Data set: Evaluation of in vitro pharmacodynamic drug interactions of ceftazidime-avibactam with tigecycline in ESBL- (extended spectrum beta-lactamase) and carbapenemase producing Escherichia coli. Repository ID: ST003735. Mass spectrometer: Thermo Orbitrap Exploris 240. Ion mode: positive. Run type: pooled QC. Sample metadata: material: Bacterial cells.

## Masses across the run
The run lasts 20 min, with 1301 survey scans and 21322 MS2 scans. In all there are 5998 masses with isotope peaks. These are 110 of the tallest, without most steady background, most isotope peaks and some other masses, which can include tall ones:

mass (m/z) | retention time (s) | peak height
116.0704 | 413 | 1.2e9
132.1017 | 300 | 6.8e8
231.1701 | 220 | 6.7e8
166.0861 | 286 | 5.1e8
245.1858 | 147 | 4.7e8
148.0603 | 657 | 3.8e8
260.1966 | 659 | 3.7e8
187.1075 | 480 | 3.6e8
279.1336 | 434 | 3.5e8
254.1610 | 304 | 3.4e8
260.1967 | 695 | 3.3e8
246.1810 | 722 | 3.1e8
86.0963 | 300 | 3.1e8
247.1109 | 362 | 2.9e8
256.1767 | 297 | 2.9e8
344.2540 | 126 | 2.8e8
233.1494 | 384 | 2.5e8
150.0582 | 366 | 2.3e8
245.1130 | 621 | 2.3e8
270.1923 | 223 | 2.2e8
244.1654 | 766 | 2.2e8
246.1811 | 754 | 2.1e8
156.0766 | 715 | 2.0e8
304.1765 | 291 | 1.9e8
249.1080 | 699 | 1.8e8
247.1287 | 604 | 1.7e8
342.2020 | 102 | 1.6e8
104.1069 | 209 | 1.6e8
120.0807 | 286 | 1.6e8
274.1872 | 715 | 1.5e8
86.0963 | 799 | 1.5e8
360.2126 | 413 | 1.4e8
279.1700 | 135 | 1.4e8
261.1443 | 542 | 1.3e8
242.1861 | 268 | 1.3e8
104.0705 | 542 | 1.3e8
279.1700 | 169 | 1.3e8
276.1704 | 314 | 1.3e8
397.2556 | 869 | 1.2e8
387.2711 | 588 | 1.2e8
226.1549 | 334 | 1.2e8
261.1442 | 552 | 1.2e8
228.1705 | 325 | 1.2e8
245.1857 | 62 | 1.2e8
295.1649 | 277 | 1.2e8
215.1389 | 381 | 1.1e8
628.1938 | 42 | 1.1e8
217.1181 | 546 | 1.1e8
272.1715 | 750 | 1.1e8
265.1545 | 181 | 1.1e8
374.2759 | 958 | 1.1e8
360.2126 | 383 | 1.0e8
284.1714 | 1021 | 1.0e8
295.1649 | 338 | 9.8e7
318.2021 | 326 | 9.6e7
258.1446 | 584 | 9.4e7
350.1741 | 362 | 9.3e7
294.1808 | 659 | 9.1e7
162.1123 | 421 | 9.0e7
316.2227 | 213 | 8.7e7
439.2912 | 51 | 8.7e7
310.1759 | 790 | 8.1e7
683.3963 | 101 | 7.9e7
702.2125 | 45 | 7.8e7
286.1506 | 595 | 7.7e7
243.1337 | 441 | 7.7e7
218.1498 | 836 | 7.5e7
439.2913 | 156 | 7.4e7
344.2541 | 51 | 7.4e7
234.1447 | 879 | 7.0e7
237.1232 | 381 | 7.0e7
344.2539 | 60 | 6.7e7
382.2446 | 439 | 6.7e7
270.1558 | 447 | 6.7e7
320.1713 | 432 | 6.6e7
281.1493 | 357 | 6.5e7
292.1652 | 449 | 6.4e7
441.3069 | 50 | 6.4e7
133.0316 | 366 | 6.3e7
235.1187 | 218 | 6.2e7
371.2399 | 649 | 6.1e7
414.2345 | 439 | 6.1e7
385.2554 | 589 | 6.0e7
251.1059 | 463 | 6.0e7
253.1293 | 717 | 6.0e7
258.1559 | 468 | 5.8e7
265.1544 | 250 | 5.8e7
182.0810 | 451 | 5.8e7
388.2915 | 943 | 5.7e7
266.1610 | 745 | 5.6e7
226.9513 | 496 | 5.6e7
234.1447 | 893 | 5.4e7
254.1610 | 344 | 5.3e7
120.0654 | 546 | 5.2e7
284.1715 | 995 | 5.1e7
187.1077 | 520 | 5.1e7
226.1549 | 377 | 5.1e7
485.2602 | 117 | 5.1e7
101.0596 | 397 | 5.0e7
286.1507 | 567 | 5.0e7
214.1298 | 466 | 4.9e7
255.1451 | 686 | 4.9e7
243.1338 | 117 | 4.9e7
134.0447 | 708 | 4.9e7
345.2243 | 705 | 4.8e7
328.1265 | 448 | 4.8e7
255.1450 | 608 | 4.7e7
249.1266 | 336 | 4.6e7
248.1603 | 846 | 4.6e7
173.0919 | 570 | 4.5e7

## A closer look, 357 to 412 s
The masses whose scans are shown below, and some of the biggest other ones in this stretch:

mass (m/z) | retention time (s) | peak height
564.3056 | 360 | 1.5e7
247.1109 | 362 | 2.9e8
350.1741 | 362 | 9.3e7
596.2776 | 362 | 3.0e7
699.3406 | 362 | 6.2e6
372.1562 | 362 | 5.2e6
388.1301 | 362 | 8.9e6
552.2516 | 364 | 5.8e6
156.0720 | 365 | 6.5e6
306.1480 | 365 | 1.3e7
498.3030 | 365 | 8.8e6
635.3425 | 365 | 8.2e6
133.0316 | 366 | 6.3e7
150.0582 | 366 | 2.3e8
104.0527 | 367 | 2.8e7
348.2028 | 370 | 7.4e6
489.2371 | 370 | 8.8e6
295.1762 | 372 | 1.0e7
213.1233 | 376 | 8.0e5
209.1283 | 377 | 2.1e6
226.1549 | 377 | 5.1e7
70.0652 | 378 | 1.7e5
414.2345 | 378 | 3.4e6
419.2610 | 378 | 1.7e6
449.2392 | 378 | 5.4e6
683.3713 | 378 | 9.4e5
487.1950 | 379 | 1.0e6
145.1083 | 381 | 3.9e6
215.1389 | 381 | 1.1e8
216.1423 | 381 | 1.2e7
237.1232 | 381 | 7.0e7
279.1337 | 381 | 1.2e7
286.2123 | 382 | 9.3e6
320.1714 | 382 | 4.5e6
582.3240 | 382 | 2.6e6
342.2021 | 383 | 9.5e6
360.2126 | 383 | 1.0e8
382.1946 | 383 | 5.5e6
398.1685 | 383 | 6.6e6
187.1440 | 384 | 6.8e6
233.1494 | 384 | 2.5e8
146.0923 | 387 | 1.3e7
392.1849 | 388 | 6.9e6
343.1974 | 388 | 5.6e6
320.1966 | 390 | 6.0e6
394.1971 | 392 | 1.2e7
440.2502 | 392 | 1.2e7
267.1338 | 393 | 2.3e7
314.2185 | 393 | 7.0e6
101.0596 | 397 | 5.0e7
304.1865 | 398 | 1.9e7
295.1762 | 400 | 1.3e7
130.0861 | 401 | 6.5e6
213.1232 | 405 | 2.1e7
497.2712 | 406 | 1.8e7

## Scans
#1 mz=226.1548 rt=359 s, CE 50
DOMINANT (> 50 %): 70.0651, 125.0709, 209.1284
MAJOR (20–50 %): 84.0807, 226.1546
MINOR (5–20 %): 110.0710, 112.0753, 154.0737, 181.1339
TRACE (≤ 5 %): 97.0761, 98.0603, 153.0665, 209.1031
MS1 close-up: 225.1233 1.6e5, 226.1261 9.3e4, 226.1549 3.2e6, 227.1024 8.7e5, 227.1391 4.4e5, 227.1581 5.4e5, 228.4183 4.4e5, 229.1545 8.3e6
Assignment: Likely formula C11H19N3O2 ([M+H]+, ion C11H20N3O2+). Estimated probability 0.83.
Fragment ions: m/z 70.0651 C4H8N+; m/z 84.0807 C5H10N+; m/z 110.0710 C5H8N3+; m/z 112.0753 C6H10NO+; m/z 125.0709 C6H9N2O+; m/z 154.0737 C7H10N2O2+•; m/z 181.1339 C10H17N2O+ (CH3NO lost); m/z 209.1284 C11H17N2O2+ (NH3 lost); m/z 226.1546 precursor

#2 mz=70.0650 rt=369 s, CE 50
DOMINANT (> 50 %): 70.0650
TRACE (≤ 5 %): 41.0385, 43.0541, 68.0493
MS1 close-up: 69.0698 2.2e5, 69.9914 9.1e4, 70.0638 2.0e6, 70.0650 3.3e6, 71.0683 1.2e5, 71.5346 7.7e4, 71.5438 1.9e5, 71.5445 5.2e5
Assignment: Appears at about the same time as scan 1, whose fragments include this mass, so it may be a piece formed before the scan. Without that clue: Composition C4H8N+; not identified further. May be an in-source fragment. Estimated probability 0.99.
Fragment ions: m/z 41.0385 C3H5+ (CH3N lost); m/z 43.0541 C3H7+ (HCN lost); m/z 70.0650 precursor

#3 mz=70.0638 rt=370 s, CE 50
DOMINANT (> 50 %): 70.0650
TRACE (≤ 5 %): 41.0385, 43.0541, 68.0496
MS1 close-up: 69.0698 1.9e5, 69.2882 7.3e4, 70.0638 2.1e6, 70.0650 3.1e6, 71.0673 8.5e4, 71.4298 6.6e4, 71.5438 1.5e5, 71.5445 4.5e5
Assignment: Appears at about the same time as scan 1, whose fragments include this mass, so it may be a piece formed before the scan. From this scan alone: Best ion formula, uncertain: C4H8N+. Estimated probability 0.88.
Fragment ions: m/z 41.0385 C3H5+ (CH3N lost); m/z 43.0541 C3H7+ (HCN lost); m/z 70.0650 precursor

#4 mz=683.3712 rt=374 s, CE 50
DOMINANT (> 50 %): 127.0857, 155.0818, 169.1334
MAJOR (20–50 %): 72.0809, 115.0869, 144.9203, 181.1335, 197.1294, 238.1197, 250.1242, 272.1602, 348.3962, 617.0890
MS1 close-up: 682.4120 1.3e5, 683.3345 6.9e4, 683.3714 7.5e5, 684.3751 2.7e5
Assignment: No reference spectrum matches. No formula scored well. Fragments with one fitting formula: 169.1334 C9H17N2O+, 155.0818 C7H11N2O2+, 115.0869 C5H11N2O+, 72.0809 C4H10N+.

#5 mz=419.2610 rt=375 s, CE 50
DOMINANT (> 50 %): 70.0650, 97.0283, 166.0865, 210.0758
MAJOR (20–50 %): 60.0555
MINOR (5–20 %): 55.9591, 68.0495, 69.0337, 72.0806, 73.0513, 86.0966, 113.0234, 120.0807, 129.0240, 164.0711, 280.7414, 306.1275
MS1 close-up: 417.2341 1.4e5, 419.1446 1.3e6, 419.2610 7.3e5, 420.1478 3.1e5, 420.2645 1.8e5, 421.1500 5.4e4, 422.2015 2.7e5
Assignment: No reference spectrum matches. No formula scored well. Fragments with one fitting formula: 166.0865 C9H12NO2+, 120.0807 C8H10N+, 113.0234 C5H5O3+, 97.0283 C5H5O2+, 86.0966 C5H12N+, 72.0806 C4H10N+, 70.0650 C4H8N+, 69.0337 C4H5O+, 68.0495 C4H6N+. Possible markers: 70.0650 (proline immonium). The spectrum may be mixed.

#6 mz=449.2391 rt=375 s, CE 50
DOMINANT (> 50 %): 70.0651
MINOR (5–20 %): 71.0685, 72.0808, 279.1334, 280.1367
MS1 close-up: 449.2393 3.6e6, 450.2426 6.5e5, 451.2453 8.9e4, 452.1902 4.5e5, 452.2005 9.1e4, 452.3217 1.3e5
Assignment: Likely formula C22H32N4O6 ([M+H]+, ion C22H33N4O6+). Estimated probability 0.98.
Fragment ions: m/z 70.0651 C4H8N+; m/z 72.0808 C4H10N+; m/z 279.1334 C14H19N2O4+
Possible structures for C22H32N4O6 [M+H]+ (probability): CC(N)C(=O)NC(C(=O)N1CCCC1C(=O)NC(Cc1ccc(O)cc1)C(=O)O)C(C)C (in silico) 0.10; something else 0.90

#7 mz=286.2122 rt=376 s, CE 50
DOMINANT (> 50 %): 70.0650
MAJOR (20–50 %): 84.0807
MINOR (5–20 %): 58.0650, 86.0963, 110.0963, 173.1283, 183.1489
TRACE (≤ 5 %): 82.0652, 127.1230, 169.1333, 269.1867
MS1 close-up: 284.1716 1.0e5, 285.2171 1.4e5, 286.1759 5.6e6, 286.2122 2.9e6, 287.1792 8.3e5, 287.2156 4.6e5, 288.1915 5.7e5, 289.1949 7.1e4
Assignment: Likely formula C14H27N3O3 ([M+H]+, ion C14H28N3O3+). Estimated probability 0.97.
Fragment ions: m/z 58.0650 C3H8N+; m/z 70.0650 C4H8N+; m/z 84.0807 C5H10N+; m/z 86.0963 C5H12N+; m/z 110.0963 C7H12N+; m/z 173.1283 C8H17N2O2+; m/z 183.1489 C10H19N2O+

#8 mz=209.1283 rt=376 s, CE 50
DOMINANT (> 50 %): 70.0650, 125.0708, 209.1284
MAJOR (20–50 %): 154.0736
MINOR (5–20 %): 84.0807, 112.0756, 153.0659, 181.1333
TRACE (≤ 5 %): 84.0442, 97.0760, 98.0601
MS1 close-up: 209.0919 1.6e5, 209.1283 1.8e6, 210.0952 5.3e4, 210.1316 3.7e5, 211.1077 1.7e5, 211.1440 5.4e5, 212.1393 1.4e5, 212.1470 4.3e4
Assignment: This mass peaks at the same time as that of scan 1, and the two masses fit one molecule, C11H19N3O2, as [M+H]+ there and [M+H-NH3]+ here. The ion is then C11H17N2O2+.
Fragment ions: m/z 70.0650 C4H8N+; m/z 84.0807 C5H10N+; m/z 98.0601 C5H8NO+; m/z 112.0756 C6H10NO+ (C5H7NO lost); m/z 125.0708 C6H9N2O+ (C5H8O lost); m/z 153.0659 C7H9N2O2+ (C4H8 lost); m/z 154.0736 C7H10N2O2+•; m/z 181.1333 C10H17N2O+ (CO lost); m/z 209.1284 precursor

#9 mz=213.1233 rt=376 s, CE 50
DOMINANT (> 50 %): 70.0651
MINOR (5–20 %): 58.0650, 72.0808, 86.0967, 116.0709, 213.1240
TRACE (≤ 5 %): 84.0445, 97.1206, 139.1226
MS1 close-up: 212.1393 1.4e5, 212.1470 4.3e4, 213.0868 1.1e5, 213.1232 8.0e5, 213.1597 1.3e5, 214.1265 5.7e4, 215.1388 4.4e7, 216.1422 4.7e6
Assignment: Likely formula C10H16N2O3 ([M+H]+, ion C10H17N2O3+). Estimated probability 1.00.
Fragment ions: m/z 58.0650 C3H8N+; m/z 70.0651 C4H8N+; m/z 72.0808 C4H10N+; m/z 84.0445 C4H6NO+; m/z 86.0967 C5H12N+; m/z 116.0709 C5H10NO2+ (C5H7NO lost); m/z 139.1226 C8H15N2+ (C2H2O3 lost); m/z 213.1240 precursor
Possible structures for C10H16N2O3 [M+H]+ (probability): Pro-Pro, O=C(O)C1CCCN1C(=O)C1CCCN1 0.56; something else 0.44

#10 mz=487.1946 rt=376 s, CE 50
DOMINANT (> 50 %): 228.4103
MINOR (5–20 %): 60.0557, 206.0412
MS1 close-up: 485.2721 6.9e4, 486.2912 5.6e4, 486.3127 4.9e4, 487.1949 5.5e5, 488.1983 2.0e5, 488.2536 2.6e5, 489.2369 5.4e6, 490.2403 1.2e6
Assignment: Appears at about the same time as scan 6, and together they fit one molecule, C22H32N4O6, as [M+H]+ there and [M+K]+ here. The ion is then C22H32KN4O6+.

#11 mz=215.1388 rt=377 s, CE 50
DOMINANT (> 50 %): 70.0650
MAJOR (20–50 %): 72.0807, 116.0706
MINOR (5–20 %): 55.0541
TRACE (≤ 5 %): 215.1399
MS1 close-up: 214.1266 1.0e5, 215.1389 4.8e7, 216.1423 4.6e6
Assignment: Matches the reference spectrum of H-Pro-Val-OH. Formula C10H18N2O3, ion [M+H]+, structure C(C)(C)C(NC(=O)C1CCCN1)C(=O)O. No standard was run, so an isomer is possible.
Fragment ions: m/z 55.0541 C4H7+; m/z 70.0650 C4H8N+ pyrrolinium (proline/pyrrolidine immonium); m/z 72.0807 C4H10N+ valine immonium; m/z 116.0706 C5H10NO2+ (piece *NC(C(=O)O)C(C)C); m/z 215.1399 precursor

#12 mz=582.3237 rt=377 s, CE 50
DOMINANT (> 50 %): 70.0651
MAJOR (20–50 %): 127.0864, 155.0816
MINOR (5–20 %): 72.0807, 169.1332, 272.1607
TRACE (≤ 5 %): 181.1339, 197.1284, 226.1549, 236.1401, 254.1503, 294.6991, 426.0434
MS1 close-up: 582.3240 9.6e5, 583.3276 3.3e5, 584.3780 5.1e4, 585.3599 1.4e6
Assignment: Composition C26H44N7O8+; not identified further. Estimated probability 0.94.
Fragment ions: m/z 70.0651 C4H8N+; m/z 72.0807 C4H10N+; m/z 127.0864 C6H11N2O+; m/z 155.0816 C7H11N2O2+; m/z 169.1332 C9H17N2O+; m/z 197.1284 C10H17N2O2+; m/z 254.1503 C12H20N3O3+; m/z 272.1607 C12H22N3O4+

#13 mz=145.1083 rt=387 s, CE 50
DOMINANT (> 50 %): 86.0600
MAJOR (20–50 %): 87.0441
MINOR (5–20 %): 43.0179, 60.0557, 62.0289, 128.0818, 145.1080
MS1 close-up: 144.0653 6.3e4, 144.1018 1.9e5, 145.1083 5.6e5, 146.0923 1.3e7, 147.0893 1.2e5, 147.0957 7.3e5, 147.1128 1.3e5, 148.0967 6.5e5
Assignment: Likely 4-guanidinobutanamide, NC(=O)CCCN=C(N)N (C5H12N4O, [M+H]+). Estimated probability 0.80.
Fragment ions: m/z 43.0179 C2H3O+; m/z 86.0600 C4H8NO+ (piece *CCCC(N)=O); m/z 128.0818 C5H10N3O+ (NH3 lost); m/z 145.1080 precursor
Possible structures for C5H12N4O [M+H]+ (probability): 4-guanidinobutanamide, NC(=O)CCCN=C(N)N 0.80; something else 0.20

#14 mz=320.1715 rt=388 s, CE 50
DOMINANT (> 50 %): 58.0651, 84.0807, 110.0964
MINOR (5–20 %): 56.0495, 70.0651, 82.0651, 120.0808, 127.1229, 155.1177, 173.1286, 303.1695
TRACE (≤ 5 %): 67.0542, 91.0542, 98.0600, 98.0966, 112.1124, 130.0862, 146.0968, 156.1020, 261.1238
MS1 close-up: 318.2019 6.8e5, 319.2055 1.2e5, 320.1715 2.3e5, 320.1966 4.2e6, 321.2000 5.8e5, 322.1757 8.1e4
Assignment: Likely formula C15H21N5O3 ([M+H]+, ion C15H22N5O3+). This scan alone may not settle the call. Estimated probability 0.92. The spectrum may be mixed.
Fragment ions: m/z 56.0495 C3H6N+; m/z 58.0651 C3H8N+; m/z 70.0651 C4H8N+; m/z 82.0651 C5H8N+; m/z 84.0807 C5H10N+; m/z 110.0964 C7H12N+; m/z 120.0808 C8H10N+; m/z 127.1229 C7H15N2+; m/z 155.1177 C8H15N2O+; m/z 173.1286 C8H17N2O2+
Possible structures for C15H21N5O3 [M+H]+ (probability): N=C(N)NCCCC1NC(=O)C(Cc2ccc(O)cc2)NC1=O 0.39; something else 0.61

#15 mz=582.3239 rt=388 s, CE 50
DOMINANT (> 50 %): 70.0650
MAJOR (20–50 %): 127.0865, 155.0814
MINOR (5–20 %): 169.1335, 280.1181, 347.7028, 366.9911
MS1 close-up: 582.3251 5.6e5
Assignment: Likely formula C26H43N7O8 ([M+H]+, ion C26H44N7O8+). This scan alone may not settle the call. Estimated probability 0.88.
Fragment ions: m/z 70.0650 C4H8N+; m/z 127.0865 C6H11N2O+; m/z 155.0814 C7H11N2O2+; m/z 169.1335 C9H17N2O+; m/z 280.1181 C14H18NO5+
Possible structures for C26H43N7O8 [M+H]+ (probability): CC(C)C(NC(=O)C1CCCN1C(=O)CN)C(=O)NCC(=O)N1CCCC1C(=O)NC(C(=O)NCC(=O)O)C(C)C (in silico) 0.15; something else 0.85

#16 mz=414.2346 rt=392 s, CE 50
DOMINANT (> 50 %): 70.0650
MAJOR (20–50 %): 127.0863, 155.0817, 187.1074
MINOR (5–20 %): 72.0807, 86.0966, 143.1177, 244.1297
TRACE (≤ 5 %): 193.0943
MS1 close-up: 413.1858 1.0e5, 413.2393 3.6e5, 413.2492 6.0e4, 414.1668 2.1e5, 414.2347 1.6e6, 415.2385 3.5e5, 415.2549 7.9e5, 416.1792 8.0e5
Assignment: [M+H]+ of C18H31N5O6; a weak lead is CC(N)C(=O)NC(C(=O)NCC(=O)N1CCCC1C(=O)NC(C)C(=O)O)C(C)C or something close to it. Estimated probability 0.51.
Fragment ions: m/z 70.0650 C4H8N+; m/z 72.0807 C4H10N+; m/z 86.0966 C5H12N+; m/z 127.0863 C6H11N2O+; m/z 143.1177 C7H15N2O+; m/z 155.0817 C7H11N2O2+; m/z 187.1074 C8H15N2O3+; m/z 244.1297 C10H18N3O4+
Possible structures for C18H31N5O6 [M+H]+ (probability): CC(N)C(=O)NC(C(=O)NCC(=O)N1CCCC1C(=O)NC(C)C(=O)O)C(C)C 0.39; CC(NC(=O)C1CCCN1C(=O)CNC(=O)C(C)NC(=O)C(N)C(C)C)C(=O)O (in silico) 0.03; something else 0.58

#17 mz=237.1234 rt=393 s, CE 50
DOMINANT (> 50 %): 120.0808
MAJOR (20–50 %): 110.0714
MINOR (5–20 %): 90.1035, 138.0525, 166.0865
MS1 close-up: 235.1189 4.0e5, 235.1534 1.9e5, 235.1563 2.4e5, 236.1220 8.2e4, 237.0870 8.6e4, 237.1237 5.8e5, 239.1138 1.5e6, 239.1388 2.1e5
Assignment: [M+H]+ of C12H16N2O3; probably Ala-phe, CC(N)C(=O)NC(Cc1ccccc1)C(=O)O or a near isomer. Estimated probability 0.72.
Fragment ions: m/z 120.0808 C8H10N+; m/z 166.0865 C9H12NO2+ (C3H5NO lost)
Possible structures for C12H16N2O3 [M+H]+ (probability): Ala-phe, CC(N)C(=O)NC(Cc1ccccc1)C(=O)O 0.42; something else 0.58

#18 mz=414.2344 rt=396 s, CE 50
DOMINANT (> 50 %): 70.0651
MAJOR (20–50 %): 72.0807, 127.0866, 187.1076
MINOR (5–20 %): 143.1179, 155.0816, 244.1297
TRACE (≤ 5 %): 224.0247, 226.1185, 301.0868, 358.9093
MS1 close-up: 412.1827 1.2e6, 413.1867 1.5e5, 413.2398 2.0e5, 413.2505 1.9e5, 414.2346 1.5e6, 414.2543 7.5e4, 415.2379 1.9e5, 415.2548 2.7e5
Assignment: [M+H]+ of C18H31N5O6; a weak lead is CC(N)C(=O)NC(C(=O)NCC(=O)N1CCCC1C(=O)NC(C)C(=O)O)C(C)C or something close to it. Estimated probability 0.51.
Fragment ions: m/z 70.0651 C4H8N+; m/z 72.0807 C4H10N+; m/z 127.0866 C6H11N2O+; m/z 143.1179 C7H15N2O+; m/z 155.0816 C7H11N2O2+; m/z 187.1076 C8H15N2O3+; m/z 244.1297 C10H18N3O4+
Possible structures for C18H31N5O6 [M+H]+ (probability): CC(N)C(=O)NC(C(=O)NCC(=O)N1CCCC1C(=O)NC(C)C(=O)O)C(C)C 0.39; CC(NC(=O)C1CCCN1C(=O)CNC(=O)C(C)NC(=O)C(N)C(C)C)C(=O)O (in silico) 0.03; something else 0.58

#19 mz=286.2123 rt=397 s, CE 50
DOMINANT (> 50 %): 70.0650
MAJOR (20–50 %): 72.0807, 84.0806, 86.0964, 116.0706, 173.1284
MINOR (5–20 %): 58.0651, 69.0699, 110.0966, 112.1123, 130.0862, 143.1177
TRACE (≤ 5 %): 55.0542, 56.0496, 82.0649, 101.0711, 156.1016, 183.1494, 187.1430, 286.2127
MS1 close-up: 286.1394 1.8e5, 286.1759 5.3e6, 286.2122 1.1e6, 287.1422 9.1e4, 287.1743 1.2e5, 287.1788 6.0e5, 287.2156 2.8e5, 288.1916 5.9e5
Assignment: Best ion formula, uncertain: C14H28N3O3+. Estimated probability 0.68. Likely class: Carboxylic acids and derivatives. The spectrum may be mixed.
Fragment ions: m/z 55.0542 C4H7+; m/z 58.0651 C3H8N+; m/z 69.0699 C5H9+; m/z 70.0650 C4H8N+; m/z 72.0807 C4H10N+; m/z 84.0806 C5H10N+; m/z 86.0964 C5H12N+; m/z 110.0966 C7H12N+; m/z 112.1123 C7H14N+; m/z 116.0706 C5H10NO2+; m/z 130.0862 C6H12NO2+; m/z 143.1177 C7H15N2O+; m/z 156.1016 C8H14NO2+; m/z 173.1284 C8H17N2O2+; m/z 286.2127 precursor

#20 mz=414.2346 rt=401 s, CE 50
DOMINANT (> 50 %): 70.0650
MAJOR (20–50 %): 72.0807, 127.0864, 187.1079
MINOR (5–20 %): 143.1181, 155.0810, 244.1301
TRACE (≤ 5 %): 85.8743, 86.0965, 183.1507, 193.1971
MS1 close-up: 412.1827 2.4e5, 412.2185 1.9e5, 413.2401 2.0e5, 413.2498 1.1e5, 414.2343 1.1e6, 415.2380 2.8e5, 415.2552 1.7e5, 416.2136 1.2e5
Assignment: [M+H]+ of C18H31N5O6; a weak lead is CC(N)C(=O)NC(C(=O)NCC(=O)N1CCCC1C(=O)NC(C)C(=O)O)C(C)C or something close to it. Estimated probability 0.51. Likely class: Polypeptides.
Fragment ions: m/z 70.0650 C4H8N+; m/z 72.0807 C4H10N+; m/z 127.0864 C6H11N2O+; m/z 143.1181 C7H15N2O+; m/z 155.0810 C7H11N2O2+; m/z 187.1079 C8H15N2O3+
Possible structures for C18H31N5O6 [M+H]+ (probability): CC(N)C(=O)NC(C(=O)NCC(=O)N1CCCC1C(=O)NC(C)C(=O)O)C(C)C 0.39; CC(NC(=O)C1CCCN1C(=O)CNC(=O)C(C)NC(=O)C(N)C(C)C)C(=O)O (in silico) 0.03; something else 0.58

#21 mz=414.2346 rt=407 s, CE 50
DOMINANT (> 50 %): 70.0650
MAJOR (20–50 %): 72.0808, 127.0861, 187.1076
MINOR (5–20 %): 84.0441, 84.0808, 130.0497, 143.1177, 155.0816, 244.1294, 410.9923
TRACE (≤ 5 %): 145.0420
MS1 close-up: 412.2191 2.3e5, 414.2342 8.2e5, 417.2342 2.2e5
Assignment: [M+H]+ of C18H31N5O6; a weak lead is CC(N)C(=O)NC(C(=O)NCC(=O)N1CCCC1C(=O)NC(C)C(=O)O)C(C)C or something close to it. Estimated probability 0.51. Likely class: Polypeptides.
Fragment ions: m/z 70.0650 C4H8N+; m/z 72.0808 C4H10N+; m/z 84.0441 C4H6NO+; m/z 84.0808 C5H10N+; m/z 127.0861 C6H11N2O+; m/z 130.0497 C5H8NO3+; m/z 143.1177 C7H15N2O+; m/z 155.0816 C7H11N2O2+; m/z 187.1076 C8H15N2O3+; m/z 244.1294 C10H18N3O4+
Possible structures for C18H31N5O6 [M+H]+ (probability): CC(N)C(=O)NC(C(=O)NCC(=O)N1CCCC1C(=O)NC(C)C(=O)O)C(C)C 0.39; CC(NC(=O)C1CCCN1C(=O)CNC(=O)C(C)NC(=O)C(N)C(C)C)C(=O)O (in silico) 0.03; something else 0.58

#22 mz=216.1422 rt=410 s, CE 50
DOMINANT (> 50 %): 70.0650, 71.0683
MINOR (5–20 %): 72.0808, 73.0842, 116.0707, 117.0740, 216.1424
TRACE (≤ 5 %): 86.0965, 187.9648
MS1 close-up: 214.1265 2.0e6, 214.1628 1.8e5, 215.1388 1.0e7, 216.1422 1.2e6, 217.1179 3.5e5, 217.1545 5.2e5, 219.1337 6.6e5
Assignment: [M+H]+ of C10H18N2O3; probably H-Pro-Val-OH, CC(C)C(NC(=O)C1CCCN1)C(=O)O or a near isomer. What was isolated is the M+1 isotope of that ion. Estimated probability 0.73.

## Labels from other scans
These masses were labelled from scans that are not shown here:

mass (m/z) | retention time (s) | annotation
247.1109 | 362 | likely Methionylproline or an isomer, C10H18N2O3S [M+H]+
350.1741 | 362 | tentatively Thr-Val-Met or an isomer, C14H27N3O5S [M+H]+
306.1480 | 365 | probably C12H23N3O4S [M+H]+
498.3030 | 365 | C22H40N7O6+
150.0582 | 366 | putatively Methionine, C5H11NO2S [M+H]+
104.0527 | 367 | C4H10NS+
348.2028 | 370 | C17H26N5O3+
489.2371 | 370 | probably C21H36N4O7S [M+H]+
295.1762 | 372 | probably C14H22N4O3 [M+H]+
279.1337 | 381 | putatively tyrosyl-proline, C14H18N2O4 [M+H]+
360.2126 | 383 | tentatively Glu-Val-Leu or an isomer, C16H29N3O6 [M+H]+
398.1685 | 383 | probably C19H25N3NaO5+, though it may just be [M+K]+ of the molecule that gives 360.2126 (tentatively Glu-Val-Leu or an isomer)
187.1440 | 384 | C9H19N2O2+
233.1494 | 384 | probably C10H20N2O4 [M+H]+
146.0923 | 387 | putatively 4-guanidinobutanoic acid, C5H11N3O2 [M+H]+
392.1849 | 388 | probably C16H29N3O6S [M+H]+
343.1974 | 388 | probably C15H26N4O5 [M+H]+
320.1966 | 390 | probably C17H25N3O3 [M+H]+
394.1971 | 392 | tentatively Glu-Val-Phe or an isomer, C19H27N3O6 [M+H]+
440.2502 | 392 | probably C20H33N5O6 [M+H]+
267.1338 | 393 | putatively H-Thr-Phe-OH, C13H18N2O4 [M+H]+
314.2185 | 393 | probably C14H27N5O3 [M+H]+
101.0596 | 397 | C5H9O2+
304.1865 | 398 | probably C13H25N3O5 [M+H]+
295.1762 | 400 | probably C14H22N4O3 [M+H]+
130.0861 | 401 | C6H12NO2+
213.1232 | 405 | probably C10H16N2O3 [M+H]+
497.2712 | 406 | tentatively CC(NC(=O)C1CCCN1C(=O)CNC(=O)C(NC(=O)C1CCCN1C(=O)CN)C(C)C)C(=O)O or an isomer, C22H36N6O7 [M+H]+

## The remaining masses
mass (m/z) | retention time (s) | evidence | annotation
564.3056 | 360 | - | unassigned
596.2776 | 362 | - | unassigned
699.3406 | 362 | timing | probably [2M+H]+ of the molecule that gives 350.1741 (tentatively Thr-Val-Met or an isomer)
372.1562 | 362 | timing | probably [M+Na]+ of the molecule that gives 350.1741 (tentatively Thr-Val-Met or an isomer)
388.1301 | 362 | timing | probably [M+K]+ of the molecule that gives 350.1741 (tentatively Thr-Val-Met or an isomer)
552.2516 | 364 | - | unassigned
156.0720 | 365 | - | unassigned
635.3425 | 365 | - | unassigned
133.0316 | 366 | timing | probably [M+H-NH3]+ of the molecule that gives 150.0582 (putatively Methionine)
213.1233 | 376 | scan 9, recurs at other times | probably C10H16N2O3 [M+H]+ (perhaps background, or a peak's tail)
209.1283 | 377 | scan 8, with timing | probably [M+H-NH3]+ of the molecule that gives 226.1549 (C11H19N3O2)
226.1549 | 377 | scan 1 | probably C11H19N3O2 [M+H]+
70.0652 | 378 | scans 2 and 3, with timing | C4H8N+, probably an in-source fragment of the molecule that gives 215.1389 (putatively H-Pro-Val-OH)
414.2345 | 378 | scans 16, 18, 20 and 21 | tentatively CC(N)C(=O)NC(C(=O)NCC(=O)N1CCCC1C(=O)NC(C)C(=O)O)C(C)C or an isomer, C18H31N5O6 [M+H]+
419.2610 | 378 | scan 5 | unassigned
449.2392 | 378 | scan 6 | probably C22H32N4O6 [M+H]+
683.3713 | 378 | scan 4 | unassigned
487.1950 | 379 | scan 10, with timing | probably [M+K]+ of the molecule that gives 449.2392 (C22H32N4O6)
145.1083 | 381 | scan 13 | likely 4-guanidinobutanamide, C5H12N4O [M+H]+
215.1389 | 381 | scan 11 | putatively H-Pro-Val-OH, C10H18N2O3 [M+H]+
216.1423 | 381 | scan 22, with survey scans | probably an isotope peak of 215.1389
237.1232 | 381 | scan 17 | likely Ala-phe or an isomer, C12H16N2O3 [M+H]+
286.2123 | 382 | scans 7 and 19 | probably C14H27N3O3 [M+H]+
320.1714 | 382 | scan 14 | probably C15H21N5O3 [M+H]+ (the spectrum may be mixed)
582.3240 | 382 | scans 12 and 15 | probably C26H43N7O8 [M+H]+
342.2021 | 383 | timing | probably [M+H-H2O]+ of the molecule that gives 360.2126 (tentatively Glu-Val-Leu or an isomer)
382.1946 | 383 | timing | probably [M+Na]+ of the molecule that gives 360.2126 (tentatively Glu-Val-Leu or an isomer)

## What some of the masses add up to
- At 362 s, 4 masses probably come from one molecule, tentatively Thr-Val-Met or an isomer (C14H27N3O5S): 350.1741 [M+H]+, 372.1562 [M+Na]+, 388.1301 [M+K]+ and 699.3406 [2M+H]+.
- At 366 s, 2 masses probably come from one molecule, putatively Methionine (C5H11NO2S): 150.0582 [M+H]+ and 133.0316 [M+H-NH3]+.
- At 377 s, 2 masses probably come from one molecule, C11H19N3O2: 226.1549 [M+H]+ and 209.1283 [M+H-NH3]+.
- At 378 s, 2 masses probably come from one molecule, C22H32N4O6: 449.2392 [M+H]+ and 487.1950 [M+K]+.
- At 381 s, 2 masses probably come from one molecule, putatively H-Pro-Val-OH (C10H18N2O3): 215.1389 [M+H]+ and 70.0652 fragment.
- At 383 s, 3 masses probably come from one molecule, tentatively Glu-Val-Leu or an isomer (C16H29N3O6): 360.2126 [M+H]+, 382.1946 [M+Na]+ and 342.2021 [M+H-H2O]+.